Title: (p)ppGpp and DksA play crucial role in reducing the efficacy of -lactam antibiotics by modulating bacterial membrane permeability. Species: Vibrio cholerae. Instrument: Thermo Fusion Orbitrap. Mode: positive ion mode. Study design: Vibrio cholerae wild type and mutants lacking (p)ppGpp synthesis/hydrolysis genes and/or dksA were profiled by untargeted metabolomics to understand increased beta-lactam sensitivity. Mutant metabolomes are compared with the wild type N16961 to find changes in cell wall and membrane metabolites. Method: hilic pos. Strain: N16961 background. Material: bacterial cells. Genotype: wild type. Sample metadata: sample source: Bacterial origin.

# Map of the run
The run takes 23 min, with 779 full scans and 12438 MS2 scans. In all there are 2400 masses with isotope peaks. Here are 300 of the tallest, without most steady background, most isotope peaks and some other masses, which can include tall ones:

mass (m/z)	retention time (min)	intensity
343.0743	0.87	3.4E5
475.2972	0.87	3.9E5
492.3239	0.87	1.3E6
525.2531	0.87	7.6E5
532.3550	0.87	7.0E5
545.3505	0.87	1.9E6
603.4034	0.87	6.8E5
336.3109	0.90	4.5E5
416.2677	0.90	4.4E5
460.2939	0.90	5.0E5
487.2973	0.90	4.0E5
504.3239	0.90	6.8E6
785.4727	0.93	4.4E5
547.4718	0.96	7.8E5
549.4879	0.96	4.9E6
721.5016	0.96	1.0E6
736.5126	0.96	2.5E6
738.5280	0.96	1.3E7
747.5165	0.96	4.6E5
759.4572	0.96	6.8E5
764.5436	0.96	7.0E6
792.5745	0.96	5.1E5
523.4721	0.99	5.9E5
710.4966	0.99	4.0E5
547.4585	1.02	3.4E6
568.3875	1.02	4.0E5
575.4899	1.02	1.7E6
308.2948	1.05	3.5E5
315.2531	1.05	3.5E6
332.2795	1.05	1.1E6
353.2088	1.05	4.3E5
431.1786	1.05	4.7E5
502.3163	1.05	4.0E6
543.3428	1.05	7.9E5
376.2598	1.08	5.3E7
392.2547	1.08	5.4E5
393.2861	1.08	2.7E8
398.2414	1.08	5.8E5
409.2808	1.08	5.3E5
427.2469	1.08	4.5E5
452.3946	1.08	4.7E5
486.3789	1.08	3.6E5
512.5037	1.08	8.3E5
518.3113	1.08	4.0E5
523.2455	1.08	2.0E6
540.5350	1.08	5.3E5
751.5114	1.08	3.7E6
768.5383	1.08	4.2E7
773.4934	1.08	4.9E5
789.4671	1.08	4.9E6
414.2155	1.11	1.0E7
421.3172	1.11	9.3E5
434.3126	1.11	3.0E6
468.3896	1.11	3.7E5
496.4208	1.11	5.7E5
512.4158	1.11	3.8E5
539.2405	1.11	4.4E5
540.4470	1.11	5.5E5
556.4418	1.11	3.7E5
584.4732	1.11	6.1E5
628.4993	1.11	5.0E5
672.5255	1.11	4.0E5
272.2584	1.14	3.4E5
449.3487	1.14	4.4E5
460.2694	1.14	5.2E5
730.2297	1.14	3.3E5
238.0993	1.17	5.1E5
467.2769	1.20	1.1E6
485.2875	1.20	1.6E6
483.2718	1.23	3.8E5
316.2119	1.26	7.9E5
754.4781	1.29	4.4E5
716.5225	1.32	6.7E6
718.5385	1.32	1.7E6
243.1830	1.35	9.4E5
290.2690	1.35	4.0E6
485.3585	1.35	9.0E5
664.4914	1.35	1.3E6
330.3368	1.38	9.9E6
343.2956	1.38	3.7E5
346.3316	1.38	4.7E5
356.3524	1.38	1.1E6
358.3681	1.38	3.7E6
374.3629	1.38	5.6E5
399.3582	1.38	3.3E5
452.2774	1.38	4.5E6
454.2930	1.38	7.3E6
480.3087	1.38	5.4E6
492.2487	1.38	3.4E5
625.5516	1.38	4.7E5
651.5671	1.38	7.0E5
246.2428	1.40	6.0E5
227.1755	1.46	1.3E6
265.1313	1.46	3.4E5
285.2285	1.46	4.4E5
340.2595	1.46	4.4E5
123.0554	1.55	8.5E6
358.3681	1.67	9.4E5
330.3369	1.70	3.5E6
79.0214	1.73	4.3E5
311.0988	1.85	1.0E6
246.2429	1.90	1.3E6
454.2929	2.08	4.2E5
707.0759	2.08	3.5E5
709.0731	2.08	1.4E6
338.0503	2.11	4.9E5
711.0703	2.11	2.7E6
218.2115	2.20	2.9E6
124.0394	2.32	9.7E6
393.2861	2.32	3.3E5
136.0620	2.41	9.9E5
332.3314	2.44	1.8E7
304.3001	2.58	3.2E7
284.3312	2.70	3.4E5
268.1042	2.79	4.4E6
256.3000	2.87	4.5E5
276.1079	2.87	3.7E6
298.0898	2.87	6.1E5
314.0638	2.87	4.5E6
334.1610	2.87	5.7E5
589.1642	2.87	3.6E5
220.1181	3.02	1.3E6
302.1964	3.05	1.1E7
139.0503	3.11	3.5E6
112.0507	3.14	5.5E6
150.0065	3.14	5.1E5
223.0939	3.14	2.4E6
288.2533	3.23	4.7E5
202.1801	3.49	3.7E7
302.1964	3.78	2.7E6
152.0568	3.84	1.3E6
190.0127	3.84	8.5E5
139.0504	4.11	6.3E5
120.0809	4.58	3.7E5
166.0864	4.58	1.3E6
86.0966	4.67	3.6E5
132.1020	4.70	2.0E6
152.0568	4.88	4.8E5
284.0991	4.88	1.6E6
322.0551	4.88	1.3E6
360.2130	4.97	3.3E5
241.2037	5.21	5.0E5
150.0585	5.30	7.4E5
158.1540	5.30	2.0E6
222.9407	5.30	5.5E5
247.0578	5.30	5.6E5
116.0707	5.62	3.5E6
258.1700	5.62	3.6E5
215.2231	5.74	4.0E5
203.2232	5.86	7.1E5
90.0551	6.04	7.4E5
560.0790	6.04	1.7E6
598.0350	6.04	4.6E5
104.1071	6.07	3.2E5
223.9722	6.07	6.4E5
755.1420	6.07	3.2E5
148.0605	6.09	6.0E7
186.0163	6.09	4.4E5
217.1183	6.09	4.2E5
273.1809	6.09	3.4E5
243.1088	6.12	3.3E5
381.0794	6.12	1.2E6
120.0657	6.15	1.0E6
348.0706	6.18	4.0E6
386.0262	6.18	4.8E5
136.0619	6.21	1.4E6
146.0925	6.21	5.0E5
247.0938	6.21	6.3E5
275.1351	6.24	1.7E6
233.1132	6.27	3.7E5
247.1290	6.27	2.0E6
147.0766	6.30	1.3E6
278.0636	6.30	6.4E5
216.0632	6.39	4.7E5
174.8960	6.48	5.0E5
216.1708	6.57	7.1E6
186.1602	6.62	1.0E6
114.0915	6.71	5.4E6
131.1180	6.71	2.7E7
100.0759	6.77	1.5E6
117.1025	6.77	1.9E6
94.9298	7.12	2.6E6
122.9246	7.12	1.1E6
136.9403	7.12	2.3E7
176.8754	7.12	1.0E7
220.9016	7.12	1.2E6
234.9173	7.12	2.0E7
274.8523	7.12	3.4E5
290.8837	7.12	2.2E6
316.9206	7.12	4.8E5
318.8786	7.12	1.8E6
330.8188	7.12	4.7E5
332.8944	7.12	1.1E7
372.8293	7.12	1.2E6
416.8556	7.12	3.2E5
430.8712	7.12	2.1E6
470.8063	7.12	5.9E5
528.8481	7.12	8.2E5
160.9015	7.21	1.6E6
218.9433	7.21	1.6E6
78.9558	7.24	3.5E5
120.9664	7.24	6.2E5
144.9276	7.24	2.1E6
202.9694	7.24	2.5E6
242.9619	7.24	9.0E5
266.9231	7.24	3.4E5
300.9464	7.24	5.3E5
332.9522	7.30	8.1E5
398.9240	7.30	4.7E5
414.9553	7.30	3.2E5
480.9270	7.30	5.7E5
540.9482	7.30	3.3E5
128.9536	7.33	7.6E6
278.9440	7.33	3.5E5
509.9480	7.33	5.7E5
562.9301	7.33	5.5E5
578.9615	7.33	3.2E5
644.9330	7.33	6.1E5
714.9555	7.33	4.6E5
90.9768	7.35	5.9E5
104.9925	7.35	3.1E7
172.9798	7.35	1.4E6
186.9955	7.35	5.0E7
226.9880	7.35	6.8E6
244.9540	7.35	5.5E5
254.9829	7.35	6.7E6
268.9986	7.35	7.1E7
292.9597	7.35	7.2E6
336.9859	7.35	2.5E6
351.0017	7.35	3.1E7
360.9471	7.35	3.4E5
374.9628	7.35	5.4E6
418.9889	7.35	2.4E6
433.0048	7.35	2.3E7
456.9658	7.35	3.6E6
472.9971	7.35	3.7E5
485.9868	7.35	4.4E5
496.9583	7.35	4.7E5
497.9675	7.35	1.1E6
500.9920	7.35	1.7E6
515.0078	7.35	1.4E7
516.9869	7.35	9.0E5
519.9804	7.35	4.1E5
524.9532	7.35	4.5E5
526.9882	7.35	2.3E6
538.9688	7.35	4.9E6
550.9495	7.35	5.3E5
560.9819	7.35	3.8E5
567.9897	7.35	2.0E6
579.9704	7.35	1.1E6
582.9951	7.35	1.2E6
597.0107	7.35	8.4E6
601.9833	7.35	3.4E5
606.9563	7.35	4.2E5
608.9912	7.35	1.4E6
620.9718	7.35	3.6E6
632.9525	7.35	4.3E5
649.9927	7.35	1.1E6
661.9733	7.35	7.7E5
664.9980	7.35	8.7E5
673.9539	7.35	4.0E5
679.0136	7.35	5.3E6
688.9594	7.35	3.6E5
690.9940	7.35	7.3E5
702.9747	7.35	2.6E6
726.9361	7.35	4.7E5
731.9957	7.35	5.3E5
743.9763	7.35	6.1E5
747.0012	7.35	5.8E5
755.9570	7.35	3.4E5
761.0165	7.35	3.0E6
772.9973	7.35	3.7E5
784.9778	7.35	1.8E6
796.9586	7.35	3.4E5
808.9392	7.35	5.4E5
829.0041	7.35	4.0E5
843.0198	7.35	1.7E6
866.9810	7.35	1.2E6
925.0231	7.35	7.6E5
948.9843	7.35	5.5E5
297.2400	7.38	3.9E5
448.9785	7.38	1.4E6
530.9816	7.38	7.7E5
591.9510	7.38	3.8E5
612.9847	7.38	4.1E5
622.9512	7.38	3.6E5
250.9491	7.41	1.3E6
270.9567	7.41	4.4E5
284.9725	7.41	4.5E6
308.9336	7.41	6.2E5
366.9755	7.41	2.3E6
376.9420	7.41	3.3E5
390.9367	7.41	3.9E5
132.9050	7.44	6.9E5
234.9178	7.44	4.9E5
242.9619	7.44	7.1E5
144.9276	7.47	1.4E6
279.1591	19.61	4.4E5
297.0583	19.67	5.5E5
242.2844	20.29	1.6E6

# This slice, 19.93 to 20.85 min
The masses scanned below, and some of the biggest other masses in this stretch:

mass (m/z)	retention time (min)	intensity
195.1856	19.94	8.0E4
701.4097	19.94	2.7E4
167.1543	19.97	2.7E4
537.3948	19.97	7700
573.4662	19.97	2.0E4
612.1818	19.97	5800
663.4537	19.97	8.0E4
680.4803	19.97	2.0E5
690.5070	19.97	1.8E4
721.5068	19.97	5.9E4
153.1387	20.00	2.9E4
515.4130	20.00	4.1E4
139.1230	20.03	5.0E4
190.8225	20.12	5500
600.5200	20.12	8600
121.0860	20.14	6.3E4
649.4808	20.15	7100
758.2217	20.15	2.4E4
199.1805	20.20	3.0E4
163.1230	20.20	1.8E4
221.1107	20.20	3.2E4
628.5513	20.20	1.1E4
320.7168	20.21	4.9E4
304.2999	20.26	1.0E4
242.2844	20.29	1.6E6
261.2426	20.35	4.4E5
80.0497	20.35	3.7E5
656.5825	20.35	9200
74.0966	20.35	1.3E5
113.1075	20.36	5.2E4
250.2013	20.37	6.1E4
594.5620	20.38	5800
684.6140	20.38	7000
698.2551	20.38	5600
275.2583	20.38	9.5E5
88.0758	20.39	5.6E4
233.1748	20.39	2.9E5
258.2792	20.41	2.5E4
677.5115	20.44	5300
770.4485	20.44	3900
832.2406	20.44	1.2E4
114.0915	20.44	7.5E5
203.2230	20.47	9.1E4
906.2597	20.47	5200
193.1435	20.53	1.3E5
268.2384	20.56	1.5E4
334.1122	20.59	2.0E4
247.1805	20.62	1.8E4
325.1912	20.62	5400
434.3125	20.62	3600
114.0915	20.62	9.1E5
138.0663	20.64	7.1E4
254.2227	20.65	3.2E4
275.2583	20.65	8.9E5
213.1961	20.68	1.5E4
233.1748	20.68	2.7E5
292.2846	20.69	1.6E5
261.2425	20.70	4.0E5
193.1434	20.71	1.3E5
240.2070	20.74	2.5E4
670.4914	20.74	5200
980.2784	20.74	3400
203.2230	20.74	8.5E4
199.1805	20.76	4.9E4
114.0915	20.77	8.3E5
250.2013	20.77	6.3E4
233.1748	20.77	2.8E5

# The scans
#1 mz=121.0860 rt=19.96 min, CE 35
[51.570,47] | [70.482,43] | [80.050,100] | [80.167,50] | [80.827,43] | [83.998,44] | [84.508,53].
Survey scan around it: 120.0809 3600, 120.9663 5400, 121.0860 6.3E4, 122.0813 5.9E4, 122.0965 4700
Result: Tentative composition C5H13O3+. A better scan would help confirm this. Some main peaks are unassigned, so the spectrum may be mixed.

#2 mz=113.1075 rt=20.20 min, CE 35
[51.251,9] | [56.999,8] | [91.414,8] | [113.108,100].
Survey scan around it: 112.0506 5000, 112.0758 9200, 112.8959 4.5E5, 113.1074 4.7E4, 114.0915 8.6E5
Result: The ion is C6H13N2+. A better scan would help confirm this. The spectrum may be mixed.

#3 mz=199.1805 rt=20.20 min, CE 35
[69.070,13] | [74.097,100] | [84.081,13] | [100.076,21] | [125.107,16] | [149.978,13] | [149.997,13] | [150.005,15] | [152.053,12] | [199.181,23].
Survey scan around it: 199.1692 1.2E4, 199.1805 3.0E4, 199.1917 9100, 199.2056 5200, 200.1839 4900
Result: C11H23N2O+; most likely C11H22N2O as [M+H]+. No structure assigned. The spectrum may be mixed.
Structure candidates for C11H22N2O [M+H]+, most likely first: 0.20 3-cyclohexyl-1,1-diethylurea, CCN(CC)C(=O)NC1CCCCC1 | 0.80 something else
Fragment ions: 199.181 = C11H23N2O+ (precursor) | 125.107 = C7H13N2+ (C4H10O lost) | 100.076 = C5H10NO+ (C6H13N lost) | 84.081 = C5H10N+ | 74.097 = C4H12N+ | 69.070 = C5H9+

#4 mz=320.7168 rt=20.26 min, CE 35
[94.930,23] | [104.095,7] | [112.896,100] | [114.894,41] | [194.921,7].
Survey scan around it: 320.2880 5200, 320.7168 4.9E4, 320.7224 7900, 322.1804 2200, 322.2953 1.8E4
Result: Reads as inorganic or metal-containing ion. A better scan would help confirm this.

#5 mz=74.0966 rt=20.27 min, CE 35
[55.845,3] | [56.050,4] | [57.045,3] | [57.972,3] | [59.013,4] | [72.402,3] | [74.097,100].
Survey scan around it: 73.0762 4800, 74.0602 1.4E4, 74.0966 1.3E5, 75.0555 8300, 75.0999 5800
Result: Tentative composition C4H12N+.

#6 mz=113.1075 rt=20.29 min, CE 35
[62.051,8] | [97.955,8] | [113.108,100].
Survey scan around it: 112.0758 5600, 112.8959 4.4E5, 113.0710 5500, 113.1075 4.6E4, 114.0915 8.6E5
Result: Tentative composition C6H13N2+. A better scan would help confirm this. The spectrum may be mixed.

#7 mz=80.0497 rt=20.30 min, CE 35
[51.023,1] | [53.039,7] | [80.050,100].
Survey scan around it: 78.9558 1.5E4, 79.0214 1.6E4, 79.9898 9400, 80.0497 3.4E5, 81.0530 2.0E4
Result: The ion is C5H6N+.
Fragment ions: 80.050 = C5H6N+ (precursor) | 53.039 = C4H5+ (HCN lost) | 51.023 = C4H3+ (CH3N lost)

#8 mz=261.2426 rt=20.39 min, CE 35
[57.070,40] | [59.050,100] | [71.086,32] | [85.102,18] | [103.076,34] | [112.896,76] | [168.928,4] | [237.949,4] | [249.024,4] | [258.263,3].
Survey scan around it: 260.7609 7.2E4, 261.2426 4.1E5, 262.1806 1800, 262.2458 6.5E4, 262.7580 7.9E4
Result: C15H33O3+; most likely C15H32O3 as [M+H]+. No structure assigned. Likely class: Organooxygen compounds.
Structure candidates for C15H32O3 [M+H]+, most likely first: 0.45 1-[2-(2-methoxyethoxy)ethoxy]decane, CCCCCCCCCCOCCOCCOC | 0.55 something else
Fragment ions: 103.076 = C5H11O2+ | 85.102 = C6H13+ | 71.086 = C5H11+ | 59.050 = C3H7O+ | 57.070 = C4H9+

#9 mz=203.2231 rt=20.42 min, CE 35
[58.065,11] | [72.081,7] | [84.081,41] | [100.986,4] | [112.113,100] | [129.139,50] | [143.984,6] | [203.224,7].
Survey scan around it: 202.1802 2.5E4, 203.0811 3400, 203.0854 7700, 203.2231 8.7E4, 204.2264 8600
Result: Spermine, C10H26N4, [M+H]+, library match (level 2). SMILES NCCCNCCCCNCCCN A positional isomer or stereoisomer could give the same spectrum.
Fragment ions: 203.224 = C10H27N4+ (precursor) | 129.139 = C7H17N2+ (*CCCCNCCCN) | 84.081 = C5H10N+ | 72.081 = C4H10N+ | 58.065 = C3H8N+

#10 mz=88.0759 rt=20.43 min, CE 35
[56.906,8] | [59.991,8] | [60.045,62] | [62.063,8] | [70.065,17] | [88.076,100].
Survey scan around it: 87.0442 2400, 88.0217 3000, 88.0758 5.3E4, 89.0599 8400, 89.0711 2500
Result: C4H10NO+; most likely C4H9NO as [M+H]+. No structure assigned.
Structure candidates for C4H9NO [M+H]+, most likely first: 0.40 N-ethylacetamide, CCNC(C)=O | 0.60 something else
Fragment ions: 88.076 = C4H10NO+ (precursor) | 70.065 = C4H8N+ (H2O lost) | 60.045 = C2H6NO+ (C2H4 lost)

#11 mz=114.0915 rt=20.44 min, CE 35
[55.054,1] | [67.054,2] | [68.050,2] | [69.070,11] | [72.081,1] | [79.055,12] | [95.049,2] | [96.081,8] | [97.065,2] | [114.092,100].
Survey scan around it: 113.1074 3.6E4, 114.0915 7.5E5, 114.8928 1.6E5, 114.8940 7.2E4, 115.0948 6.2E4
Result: The ion is C6H12NO+.
Fragment ions: 114.092 = C6H12NO+ (precursor) | 97.065 = C6H9O+ (NH3 lost) | 96.081 = C6H10N+ (H2O lost) | 79.055 = C6H7+ (H2O + NH3 lost) | 72.081 = C4H10N+ (C2H2O lost) | 69.070 = C5H9+ (CH3NO lost) | 68.050 = C4H6N+ (C2H6O lost) | 67.054 = C5H7+ (CH5NO lost) | 55.054 = C4H7+ (C2H5NO lost)

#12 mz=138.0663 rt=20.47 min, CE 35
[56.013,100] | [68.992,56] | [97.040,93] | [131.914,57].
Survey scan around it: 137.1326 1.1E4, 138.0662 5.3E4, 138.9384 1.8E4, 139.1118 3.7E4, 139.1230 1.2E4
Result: The ion is C6H8N3O+.
Fragment ions: 97.040 = C4H5N2O+ (C2H3N lost) | 56.013 = C2H2NO+ (C4H6N2 lost)

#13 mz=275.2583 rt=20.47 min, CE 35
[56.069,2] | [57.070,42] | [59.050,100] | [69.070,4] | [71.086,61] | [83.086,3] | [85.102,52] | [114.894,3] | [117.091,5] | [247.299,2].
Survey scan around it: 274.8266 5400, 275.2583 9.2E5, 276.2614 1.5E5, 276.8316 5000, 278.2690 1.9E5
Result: C16H35O3+; most likely C16H34O3 as [M+H]+. No structure assigned.
Structure candidates for C16H34O3 [M+H]+, most likely first: 0.11 1-(1-decoxypropan-2-yloxy)propan-2-ol, CCCCCCCCCCOCC(C)OCC(C)O | 0.08 CC(C)CCCC(C)CCOCC(C)OCC(C)O (in silico) | 0.81 something else
Fragment ions: 117.091 = C6H13O2+ | 85.102 = C6H13+ | 71.086 = C5H11+ | 59.050 = C3H7O+ | 57.070 = C4H9+

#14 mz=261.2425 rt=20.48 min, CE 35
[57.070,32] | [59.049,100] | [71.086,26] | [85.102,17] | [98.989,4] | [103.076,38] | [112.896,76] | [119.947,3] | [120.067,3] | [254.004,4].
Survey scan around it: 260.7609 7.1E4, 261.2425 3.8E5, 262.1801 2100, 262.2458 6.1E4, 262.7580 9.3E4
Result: C15H33O3+; most likely C15H32O3 as [M+H]+. No structure assigned.
Structure candidates for C15H32O3 [M+H]+, most likely first: 0.45 1-[2-(2-methoxyethoxy)ethoxy]decane, CCCCCCCCCCOCCOCCOC | 0.55 something else
Fragment ions: 103.076 = C5H11O2+ | 85.102 = C6H13+ | 71.086 = C5H11+ | 59.049 = C3H7O+ | 57.070 = C4H9+

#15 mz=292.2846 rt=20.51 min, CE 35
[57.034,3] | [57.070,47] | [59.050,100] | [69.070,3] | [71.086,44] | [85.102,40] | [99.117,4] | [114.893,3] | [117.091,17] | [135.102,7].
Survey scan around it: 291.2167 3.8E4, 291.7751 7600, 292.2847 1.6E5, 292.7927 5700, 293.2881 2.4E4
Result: C16H38NO3+; most likely C16H34O3 as [M+NH4]+. No structure assigned.
Fragment ions: 135.102 = C6H15O3+ | 117.091 = C6H13O2+ | 99.117 = C7H15+ | 85.102 = C6H13+ | 71.086 = C5H11+ | 59.050 = C3H7O+ | 57.070 = C4H9+

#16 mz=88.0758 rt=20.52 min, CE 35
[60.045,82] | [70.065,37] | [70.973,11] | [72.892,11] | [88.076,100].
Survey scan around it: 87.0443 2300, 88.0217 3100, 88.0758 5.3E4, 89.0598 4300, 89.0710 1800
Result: C4H10NO+; most likely C4H9NO as [M+H]+. No structure assigned.
Structure candidates for C4H9NO [M+H]+, most likely first: 0.12 N-ethylacetamide, CCNC(C)=O | 0.88 something else
Fragment ions: 88.076 = C4H10NO+ (precursor) | 70.065 = C4H8N+ (H2O lost) | 60.045 = C2H6NO+ (C2H4 lost)

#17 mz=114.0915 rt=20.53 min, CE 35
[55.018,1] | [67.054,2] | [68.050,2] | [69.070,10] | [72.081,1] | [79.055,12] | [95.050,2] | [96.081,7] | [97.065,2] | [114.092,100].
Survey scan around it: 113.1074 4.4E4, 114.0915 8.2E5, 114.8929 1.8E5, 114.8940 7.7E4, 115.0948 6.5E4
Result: The ion is C6H12NO+.
Fragment ions: 114.092 = C6H12NO+ (precursor) | 97.065 = C6H9O+ (NH3 lost) | 96.081 = C6H10N+ (H2O lost) | 79.055 = C6H7+ (H2O + NH3 lost) | 72.081 = C4H10N+ (C2H2O lost) | 69.070 = C5H9+ (CH3NO lost) | 68.050 = C4H6N+ (C2H6O lost) | 67.054 = C5H7+ (CH5NO lost) | 55.018 = C3H3O+ (C3H9N lost)

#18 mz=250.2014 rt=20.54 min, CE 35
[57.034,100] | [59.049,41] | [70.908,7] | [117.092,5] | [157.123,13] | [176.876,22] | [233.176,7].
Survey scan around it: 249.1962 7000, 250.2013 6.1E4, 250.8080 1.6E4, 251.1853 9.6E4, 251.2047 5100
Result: Tentative composition C12H28NO4+.
Fragment ions: 233.176 = C12H25O4+ (NH3 lost) | 157.123 = C9H17O2+ | 117.092 = C6H13O2+ | 59.049 = C3H7O+ | 57.034 = C3H5O+

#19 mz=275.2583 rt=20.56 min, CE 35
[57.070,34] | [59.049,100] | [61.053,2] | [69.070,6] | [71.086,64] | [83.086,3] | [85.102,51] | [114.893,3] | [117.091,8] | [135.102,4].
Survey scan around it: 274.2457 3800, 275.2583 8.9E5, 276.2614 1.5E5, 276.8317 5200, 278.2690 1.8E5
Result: C16H35O3+; most likely C16H34O3 as [M+H]+. No structure assigned.
Structure candidates for C16H34O3 [M+H]+, most likely first: 0.11 1-(1-decoxypropan-2-yloxy)propan-2-ol, CCCCCCCCCCOCC(C)OCC(C)O | 0.08 CC(C)CCCC(C)CCOCC(C)OCC(C)O (in silico) | 0.81 something else
Fragment ions: 117.091 = C6H13O2+ | 85.102 = C6H13+ | 71.086 = C5H11+ | 69.070 = C5H9+ | 59.049 = C3H7O+ | 57.070 = C4H9+

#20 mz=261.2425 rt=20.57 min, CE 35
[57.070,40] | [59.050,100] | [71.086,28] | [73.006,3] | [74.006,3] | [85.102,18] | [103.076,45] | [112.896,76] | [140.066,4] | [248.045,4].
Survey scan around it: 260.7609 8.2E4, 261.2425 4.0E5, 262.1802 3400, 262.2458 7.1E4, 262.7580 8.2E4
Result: C15H33O3+; most likely C15H32O3 as [M+H]+. No structure assigned. Likely class: Organooxygen compounds.
Structure candidates for C15H32O3 [M+H]+, most likely first: 0.45 1-[2-(2-methoxyethoxy)ethoxy]decane, CCCCCCCCCCOCCOCCOC | 0.55 something else
Fragment ions: 103.076 = C5H11O2+ | 85.102 = C6H13+ | 71.086 = C5H11+ | 59.050 = C3H7O+ | 57.070 = C4H9+

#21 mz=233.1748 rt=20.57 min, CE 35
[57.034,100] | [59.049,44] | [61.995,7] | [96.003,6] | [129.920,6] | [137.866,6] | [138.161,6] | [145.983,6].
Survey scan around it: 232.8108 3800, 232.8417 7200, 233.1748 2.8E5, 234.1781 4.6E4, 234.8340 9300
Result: The ion is C12H25O4+.
Structure candidates, most likely first: 0.05 Tetrapropylene glycol, CC(O)COC(C)COC(C)COC(C)CO as [M+H-H2O]+ | 0.04 3-[3-(3-prop-2-enoxypropoxy)propoxy]propan-1-ol, C=CCOCCCOCCCOCCCO as [M+H]+ | 0.03 CC=COC(C)COCC(C)OCC(C)O as [M+H]+ (in silico) | 0.88 something else
Fragment ions: 59.049 = C3H7O+ | 57.034 = C3H5O+

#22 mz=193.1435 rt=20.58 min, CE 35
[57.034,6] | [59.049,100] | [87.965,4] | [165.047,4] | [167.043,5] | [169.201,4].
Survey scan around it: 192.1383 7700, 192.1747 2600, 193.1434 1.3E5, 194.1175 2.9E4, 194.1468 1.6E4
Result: The ion is C9H21O4+.
Structure candidates for C9H20O4 [M+H]+, most likely first: 0.26 2-[2-(2-hydroxypropoxy)propoxy]propan-1-ol, CC(O)COC(C)COC(C)CO | 0.04 CC(CO)OCCCOCCCO (in silico) | 0.03 CCOCCC(OCC)OCCO (in silico) | 0.67 something else
Fragment ions: 59.049 = C3H7O+ | 57.034 = C3H5O+

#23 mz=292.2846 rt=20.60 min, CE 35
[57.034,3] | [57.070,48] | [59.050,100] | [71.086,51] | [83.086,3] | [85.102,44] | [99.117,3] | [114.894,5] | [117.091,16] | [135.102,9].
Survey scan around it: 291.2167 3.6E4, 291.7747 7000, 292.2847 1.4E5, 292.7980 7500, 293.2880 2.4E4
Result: C16H38NO3+; most likely C16H34O3 as [M+NH4]+. No structure assigned.
Fragment ions: 135.102 = C6H15O3+ | 117.091 = C6H13O2+ | 85.102 = C6H13+ | 71.086 = C5H11+ | 59.050 = C3H7O+ | 57.070 = C4H9+

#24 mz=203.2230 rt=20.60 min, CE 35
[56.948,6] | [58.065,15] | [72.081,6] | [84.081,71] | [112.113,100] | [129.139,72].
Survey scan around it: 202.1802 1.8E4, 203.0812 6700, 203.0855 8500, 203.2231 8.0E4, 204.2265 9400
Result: Putatively Spermine (C10H26N4, [M+H]+): NCCCNCCCCNCCCN.
Fragment ions: 129.139 = C7H17N2+ (*CCCCNCCCN) | 84.081 = C5H10N+ | 72.081 = C4H10N+ | 58.065 = C3H8N+

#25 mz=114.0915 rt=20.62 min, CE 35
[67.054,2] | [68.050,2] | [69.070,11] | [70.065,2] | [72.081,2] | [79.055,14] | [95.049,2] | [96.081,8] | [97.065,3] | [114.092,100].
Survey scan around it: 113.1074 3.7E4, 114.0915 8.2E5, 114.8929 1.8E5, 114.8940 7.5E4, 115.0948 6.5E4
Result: The ion is C6H12NO+.
Fragment ions: 114.092 = C6H12NO+ (precursor) | 97.065 = C6H9O+ (NH3 lost) | 96.081 = C6H10N+ (H2O lost) | 79.055 = C6H7+ (H2O + NH3 lost) | 72.081 = C4H10N+ (C2H2O lost) | 70.065 = C4H8N+ (C2H4O lost) | 69.070 = C5H9+ (CH3NO lost) | 68.050 = C4H6N+ (C2H6O lost) | 67.054 = C5H7+ (CH5NO lost)

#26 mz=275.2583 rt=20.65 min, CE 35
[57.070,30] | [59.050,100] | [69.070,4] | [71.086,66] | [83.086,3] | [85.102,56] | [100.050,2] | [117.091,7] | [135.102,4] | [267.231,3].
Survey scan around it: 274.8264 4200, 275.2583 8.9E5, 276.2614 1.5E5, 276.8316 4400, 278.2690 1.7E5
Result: C16H35O3+; most likely C16H34O3 as [M+H]+. No structure assigned.
Structure candidates for C16H34O3 [M+H]+, most likely first: 0.11 1-(1-decoxypropan-2-yloxy)propan-2-ol, CCCCCCCCCCOCC(C)OCC(C)O | 0.08 CC(C)CCCC(C)CCOCC(C)OCC(C)O (in silico) | 0.81 something else
Fragment ions: 117.091 = C6H13O2+ | 85.102 = C6H13+ | 71.086 = C5H11+ | 59.050 = C3H7O+ | 57.070 = C4H9+

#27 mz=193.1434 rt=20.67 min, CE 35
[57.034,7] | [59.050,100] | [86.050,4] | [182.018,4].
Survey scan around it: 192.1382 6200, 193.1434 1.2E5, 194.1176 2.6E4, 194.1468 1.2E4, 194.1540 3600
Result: The ion is C9H21O4+.
Fragment ions: 59.050 = C3H7O+ | 57.034 = C3H5O+

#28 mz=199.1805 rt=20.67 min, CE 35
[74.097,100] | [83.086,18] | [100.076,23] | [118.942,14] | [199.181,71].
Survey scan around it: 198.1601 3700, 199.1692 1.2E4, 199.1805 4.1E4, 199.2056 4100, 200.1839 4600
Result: C11H23N2O+; most likely C11H22N2O as [M+H]+. No structure assigned. Likely class: Organic carbonic acids and derivatives.
Structure candidates for C11H22N2O [M+H]+, most likely first: 0.20 3-cyclohexyl-1,1-diethylurea, CCN(CC)C(=O)NC1CCCCC1 | 0.80 something else
Fragment ions: 199.181 = C11H23N2O+ (precursor) | 100.076 = C5H10NO+ (C6H13N lost) | 83.086 = C6H11+ | 74.097 = C4H12N+

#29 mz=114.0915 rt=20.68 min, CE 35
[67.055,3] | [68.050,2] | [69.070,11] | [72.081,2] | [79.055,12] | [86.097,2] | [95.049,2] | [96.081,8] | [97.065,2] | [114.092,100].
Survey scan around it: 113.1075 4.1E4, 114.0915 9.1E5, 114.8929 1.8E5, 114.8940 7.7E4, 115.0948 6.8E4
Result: The ion is C6H12NO+.
Fragment ions: 114.092 = C6H12NO+ (precursor) | 97.065 = C6H9O+ (NH3 lost) | 96.081 = C6H10N+ (H2O lost) | 86.097 = C5H12N+ (CO lost) | 79.055 = C6H7+ (H2O + NH3 lost) | 72.081 = C4H10N+ (C2H2O lost) | 69.070 = C5H9+ (CH3NO lost) | 68.050 = C4H6N+ (C2H6O lost) | 67.055 = C5H7+ (CH5NO lost)

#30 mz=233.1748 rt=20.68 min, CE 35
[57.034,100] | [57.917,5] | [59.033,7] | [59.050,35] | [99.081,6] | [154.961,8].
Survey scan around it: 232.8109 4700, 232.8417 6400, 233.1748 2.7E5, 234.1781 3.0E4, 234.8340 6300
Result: The ion is C12H25O4+.
Structure candidates, most likely first: 0.15 C=CCOCC(C)OCC(C)OCC(C)O as [M+H]+ | 0.05 Tetrapropylene glycol, CC(O)COC(C)COC(C)COC(C)CO as [M+H-H2O]+ | 0.80 something else
Fragment ions: 99.081 = C6H11O+ | 59.050 = C3H7O+ | 57.034 = C3H5O+

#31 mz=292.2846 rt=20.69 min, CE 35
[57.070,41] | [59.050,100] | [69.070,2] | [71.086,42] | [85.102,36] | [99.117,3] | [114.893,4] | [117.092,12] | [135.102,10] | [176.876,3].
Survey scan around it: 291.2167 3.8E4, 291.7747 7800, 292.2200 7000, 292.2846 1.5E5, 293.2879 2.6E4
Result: C16H38NO3+; most likely C16H34O3 as [M+NH4]+. No structure assigned.
Fragment ions: 135.102 = C6H15O3+ | 117.092 = C6H13O2+ | 85.102 = C6H13+ | 71.086 = C5H11+ | 59.050 = C3H7O+ | 57.070 = C4H9+

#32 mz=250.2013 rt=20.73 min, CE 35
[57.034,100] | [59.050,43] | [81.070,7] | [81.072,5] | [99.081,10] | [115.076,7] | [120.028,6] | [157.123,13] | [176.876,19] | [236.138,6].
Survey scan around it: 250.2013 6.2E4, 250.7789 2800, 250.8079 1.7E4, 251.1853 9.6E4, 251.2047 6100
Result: Tentative composition C12H28NO4+.
Fragment ions: 157.123 = C9H17O2+ | 115.076 = C6H11O2+ | 99.081 = C6H11O+ | 81.070 = C6H9+ | 59.050 = C3H7O+ | 57.034 = C3H5O+

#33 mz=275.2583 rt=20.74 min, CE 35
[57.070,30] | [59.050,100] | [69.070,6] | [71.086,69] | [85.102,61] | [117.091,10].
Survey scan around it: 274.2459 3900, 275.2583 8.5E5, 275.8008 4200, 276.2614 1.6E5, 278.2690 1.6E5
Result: C16H35O3+; most likely C16H34O3 as [M+H]+. No structure assigned.
Structure candidates for C16H34O3 [M+H]+, most likely first: 0.11 1-(1-decoxypropan-2-yloxy)propan-2-ol, CCCCCCCCCCOCC(C)OCC(C)O | 0.08 CC(C)CCCC(C)CCOCC(C)OCC(C)O (in silico) | 0.81 something else
Fragment ions: 117.091 = C6H13O2+ | 85.102 = C6H13+ | 71.086 = C5H11+ | 69.070 = C5H9+ | 59.050 = C3H7O+ | 57.070 = C4H9+

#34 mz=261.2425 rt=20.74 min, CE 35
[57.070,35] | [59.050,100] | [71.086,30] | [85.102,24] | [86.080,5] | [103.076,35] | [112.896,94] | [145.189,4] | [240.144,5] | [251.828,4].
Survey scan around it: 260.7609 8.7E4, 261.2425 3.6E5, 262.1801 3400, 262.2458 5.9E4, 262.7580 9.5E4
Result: C15H33O3+; most likely C15H32O3 as [M+H]+. No structure assigned.
Structure candidates for C15H32O3 [M+H]+, most likely first: 0.45 1-[2-(2-methoxyethoxy)ethoxy]decane, CCCCCCCCCCOCCOCCOC | 0.55 something else
Fragment ions: 103.076 = C5H11O2+ | 85.102 = C6H13+ | 71.086 = C5H11+ | 59.050 = C3H7O+ | 57.070 = C4H9+

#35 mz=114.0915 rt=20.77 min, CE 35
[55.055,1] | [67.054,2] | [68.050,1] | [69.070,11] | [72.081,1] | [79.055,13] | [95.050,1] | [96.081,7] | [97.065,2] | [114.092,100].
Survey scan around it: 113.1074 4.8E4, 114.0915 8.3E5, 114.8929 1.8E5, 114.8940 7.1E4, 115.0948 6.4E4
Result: The ion is C6H12NO+.
Fragment ions: 114.092 = C6H12NO+ (precursor) | 97.065 = C6H9O+ (NH3 lost) | 96.081 = C6H10N+ (H2O lost) | 79.055 = C6H7+ (H2O + NH3 lost) | 72.081 = C4H10N+ (C2H2O lost) | 69.070 = C5H9+ (CH3NO lost) | 68.050 = C4H6N+ (C2H6O lost) | 67.054 = C5H7+ (CH5NO lost) | 55.055 = C4H7+ (C2H5NO lost)

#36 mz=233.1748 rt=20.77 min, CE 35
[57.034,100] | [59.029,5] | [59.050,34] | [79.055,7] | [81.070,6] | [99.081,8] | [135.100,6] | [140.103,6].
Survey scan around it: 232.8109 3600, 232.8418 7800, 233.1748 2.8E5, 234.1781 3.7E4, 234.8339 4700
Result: The ion is C12H25O4+.
Structure candidates, most likely first: 0.05 C=CCOCC(C)OCC(C)OCC(C)O as [M+H]+ | 0.05 Tetrapropylene glycol, CC(O)COC(C)COC(C)COC(C)CO as [M+H-H2O]+ | 0.90 something else
Fragment ions: 99.081 = C6H11O+ | 81.070 = C6H9+ | 79.055 = C6H7+ | 59.050 = C3H7O+ | 57.034 = C3H5O+

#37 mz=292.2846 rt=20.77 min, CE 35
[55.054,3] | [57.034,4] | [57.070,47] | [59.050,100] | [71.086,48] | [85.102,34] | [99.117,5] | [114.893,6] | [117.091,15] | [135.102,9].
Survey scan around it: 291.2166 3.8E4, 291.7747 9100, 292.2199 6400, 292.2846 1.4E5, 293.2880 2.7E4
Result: C16H38NO3+; most likely C16H34O3 as [M+NH4]+. No structure assigned.
Fragment ions: 135.102 = C6H15O3+ | 117.091 = C6H13O2+ | 99.117 = C7H15+ | 85.102 = C6H13+ | 71.086 = C5H11+ | 59.050 = C3H7O+ | 57.070 = C4H9+

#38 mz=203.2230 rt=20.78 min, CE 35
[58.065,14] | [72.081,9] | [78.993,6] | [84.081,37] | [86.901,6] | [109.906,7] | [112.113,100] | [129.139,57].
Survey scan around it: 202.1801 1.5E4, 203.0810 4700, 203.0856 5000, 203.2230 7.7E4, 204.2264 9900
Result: C10H26N4, seen as [M+H]+. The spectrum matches Spermine, NCCCNCCCCNCCCN (MSI level 2).
Fragment ions: 129.139 = C7H17N2+ (*CCCCNCCCN) | 84.081 = C5H10N+ | 72.081 = C4H10N+ | 58.065 = C3H8N+

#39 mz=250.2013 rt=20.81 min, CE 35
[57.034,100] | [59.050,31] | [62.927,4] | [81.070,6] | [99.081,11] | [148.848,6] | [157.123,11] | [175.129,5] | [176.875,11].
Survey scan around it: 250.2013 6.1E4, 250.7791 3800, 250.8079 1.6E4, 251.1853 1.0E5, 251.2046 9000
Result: Tentative composition C12H28NO4+.
Fragment ions: 157.123 = C9H17O2+ | 99.081 = C6H11O+ | 81.070 = C6H9+ | 59.050 = C3H7O+ | 57.034 = C3H5O+

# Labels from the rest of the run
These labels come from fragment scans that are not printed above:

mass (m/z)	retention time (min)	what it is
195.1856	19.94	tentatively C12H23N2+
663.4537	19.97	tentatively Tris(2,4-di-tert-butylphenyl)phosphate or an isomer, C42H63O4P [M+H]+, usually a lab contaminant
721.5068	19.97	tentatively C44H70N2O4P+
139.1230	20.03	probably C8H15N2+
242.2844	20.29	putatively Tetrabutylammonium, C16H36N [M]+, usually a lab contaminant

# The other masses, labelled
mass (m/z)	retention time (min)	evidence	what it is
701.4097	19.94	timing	probably [M+K]+ of the molecule that gives 663.4537 (tentatively Tris(2,4-di-tert-butylphenyl)phosphate or an isomer), usually a lab contaminant
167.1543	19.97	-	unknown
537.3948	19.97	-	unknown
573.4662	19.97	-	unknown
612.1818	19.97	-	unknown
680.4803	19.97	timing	probably [M+NH4]+ of the molecule that gives 663.4537 (tentatively Tris(2,4-di-tert-butylphenyl)phosphate or an isomer), usually a lab contaminant
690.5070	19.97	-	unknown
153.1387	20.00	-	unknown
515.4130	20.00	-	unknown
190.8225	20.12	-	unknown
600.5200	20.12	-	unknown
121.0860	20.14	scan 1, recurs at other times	tentatively C5H13O3+ (the spectrum may be mixed) (perhaps background, or a peak's tail)
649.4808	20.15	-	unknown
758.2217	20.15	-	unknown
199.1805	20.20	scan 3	probably C11H22N2O [M+H]+ (the spectrum may be mixed)
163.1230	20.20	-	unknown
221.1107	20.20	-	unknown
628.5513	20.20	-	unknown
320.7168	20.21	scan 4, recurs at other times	probably an inorganic or metal-containing ion (perhaps background, or a peak's tail)
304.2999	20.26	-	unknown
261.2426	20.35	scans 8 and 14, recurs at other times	probably C15H32O3 [M+H]+ (perhaps background, or a peak's tail)
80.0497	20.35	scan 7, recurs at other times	C5H6N+ (perhaps background, or a peak's tail)
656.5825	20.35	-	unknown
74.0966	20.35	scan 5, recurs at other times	tentatively C4H12N+ (perhaps background, or a peak's tail)
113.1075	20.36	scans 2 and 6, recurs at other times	probably C6H13N2+ (the spectrum may be mixed) (perhaps background, or a peak's tail)
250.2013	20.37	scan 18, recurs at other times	tentatively C12H28NO4+ (perhaps background, or a peak's tail)
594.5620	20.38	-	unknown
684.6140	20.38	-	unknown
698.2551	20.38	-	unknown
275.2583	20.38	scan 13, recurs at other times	probably C16H34O3 [M+H]+ (perhaps background, or a peak's tail)
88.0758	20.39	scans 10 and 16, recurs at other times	probably C4H9NO [M+H]+ (perhaps background, or a peak's tail)
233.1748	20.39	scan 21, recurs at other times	C12H25O4+ (perhaps background, or a peak's tail)
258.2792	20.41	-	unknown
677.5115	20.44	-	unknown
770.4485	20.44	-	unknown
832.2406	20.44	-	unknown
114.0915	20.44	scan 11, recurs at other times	C6H12NO+ (perhaps background, or a peak's tail)
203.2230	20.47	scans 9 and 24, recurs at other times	putatively Spermine, C10H26N4 [M+H]+ (perhaps background, or a peak's tail)
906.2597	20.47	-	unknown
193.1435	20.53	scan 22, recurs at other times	C9H21O4+ (perhaps background, or a peak's tail)
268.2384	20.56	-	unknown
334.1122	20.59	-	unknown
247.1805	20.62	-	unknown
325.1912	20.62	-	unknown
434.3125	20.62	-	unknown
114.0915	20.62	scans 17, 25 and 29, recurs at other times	C6H12NO+ (perhaps background, or a peak's tail)
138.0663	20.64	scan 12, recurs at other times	C6H8N3O+ (perhaps background, or a peak's tail)
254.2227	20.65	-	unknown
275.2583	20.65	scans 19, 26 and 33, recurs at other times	probably C16H34O3 [M+H]+ (perhaps background, or a peak's tail)
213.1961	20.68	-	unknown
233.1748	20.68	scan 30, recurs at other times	C12H25O4+ (perhaps background, or a peak's tail)
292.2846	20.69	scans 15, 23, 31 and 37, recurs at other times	probably C16H34O3 [M+NH4]+ (perhaps background, or a peak's tail)
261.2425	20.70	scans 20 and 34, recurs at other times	probably C15H32O3 [M+H]+ (perhaps background, or a peak's tail)
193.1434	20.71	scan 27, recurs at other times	C9H21O4+ (perhaps background, or a peak's tail)
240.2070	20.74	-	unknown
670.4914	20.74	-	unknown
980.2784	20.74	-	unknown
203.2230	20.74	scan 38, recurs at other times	putatively Spermine, C10H26N4 [M+H]+ (perhaps background, or a peak's tail)
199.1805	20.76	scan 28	probably C11H22N2O [M+H]+
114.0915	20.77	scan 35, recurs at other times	C6H12NO+ (perhaps background, or a peak's tail)
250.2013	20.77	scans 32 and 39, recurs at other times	tentatively C12H28NO4+ (perhaps background, or a peak's tail)
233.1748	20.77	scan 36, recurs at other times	C12H25O4+ (perhaps background, or a peak's tail)

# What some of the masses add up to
- At 19.97 min, 3 masses probably come from one molecule, tentatively Tris(2,4-di-tert-butylphenyl)phosphate or an isomer (C42H63O4P), usually a lab contaminant: 663.4537 [M+H]+, 680.4803 [M+NH4]+ and 701.4097 [M+K]+.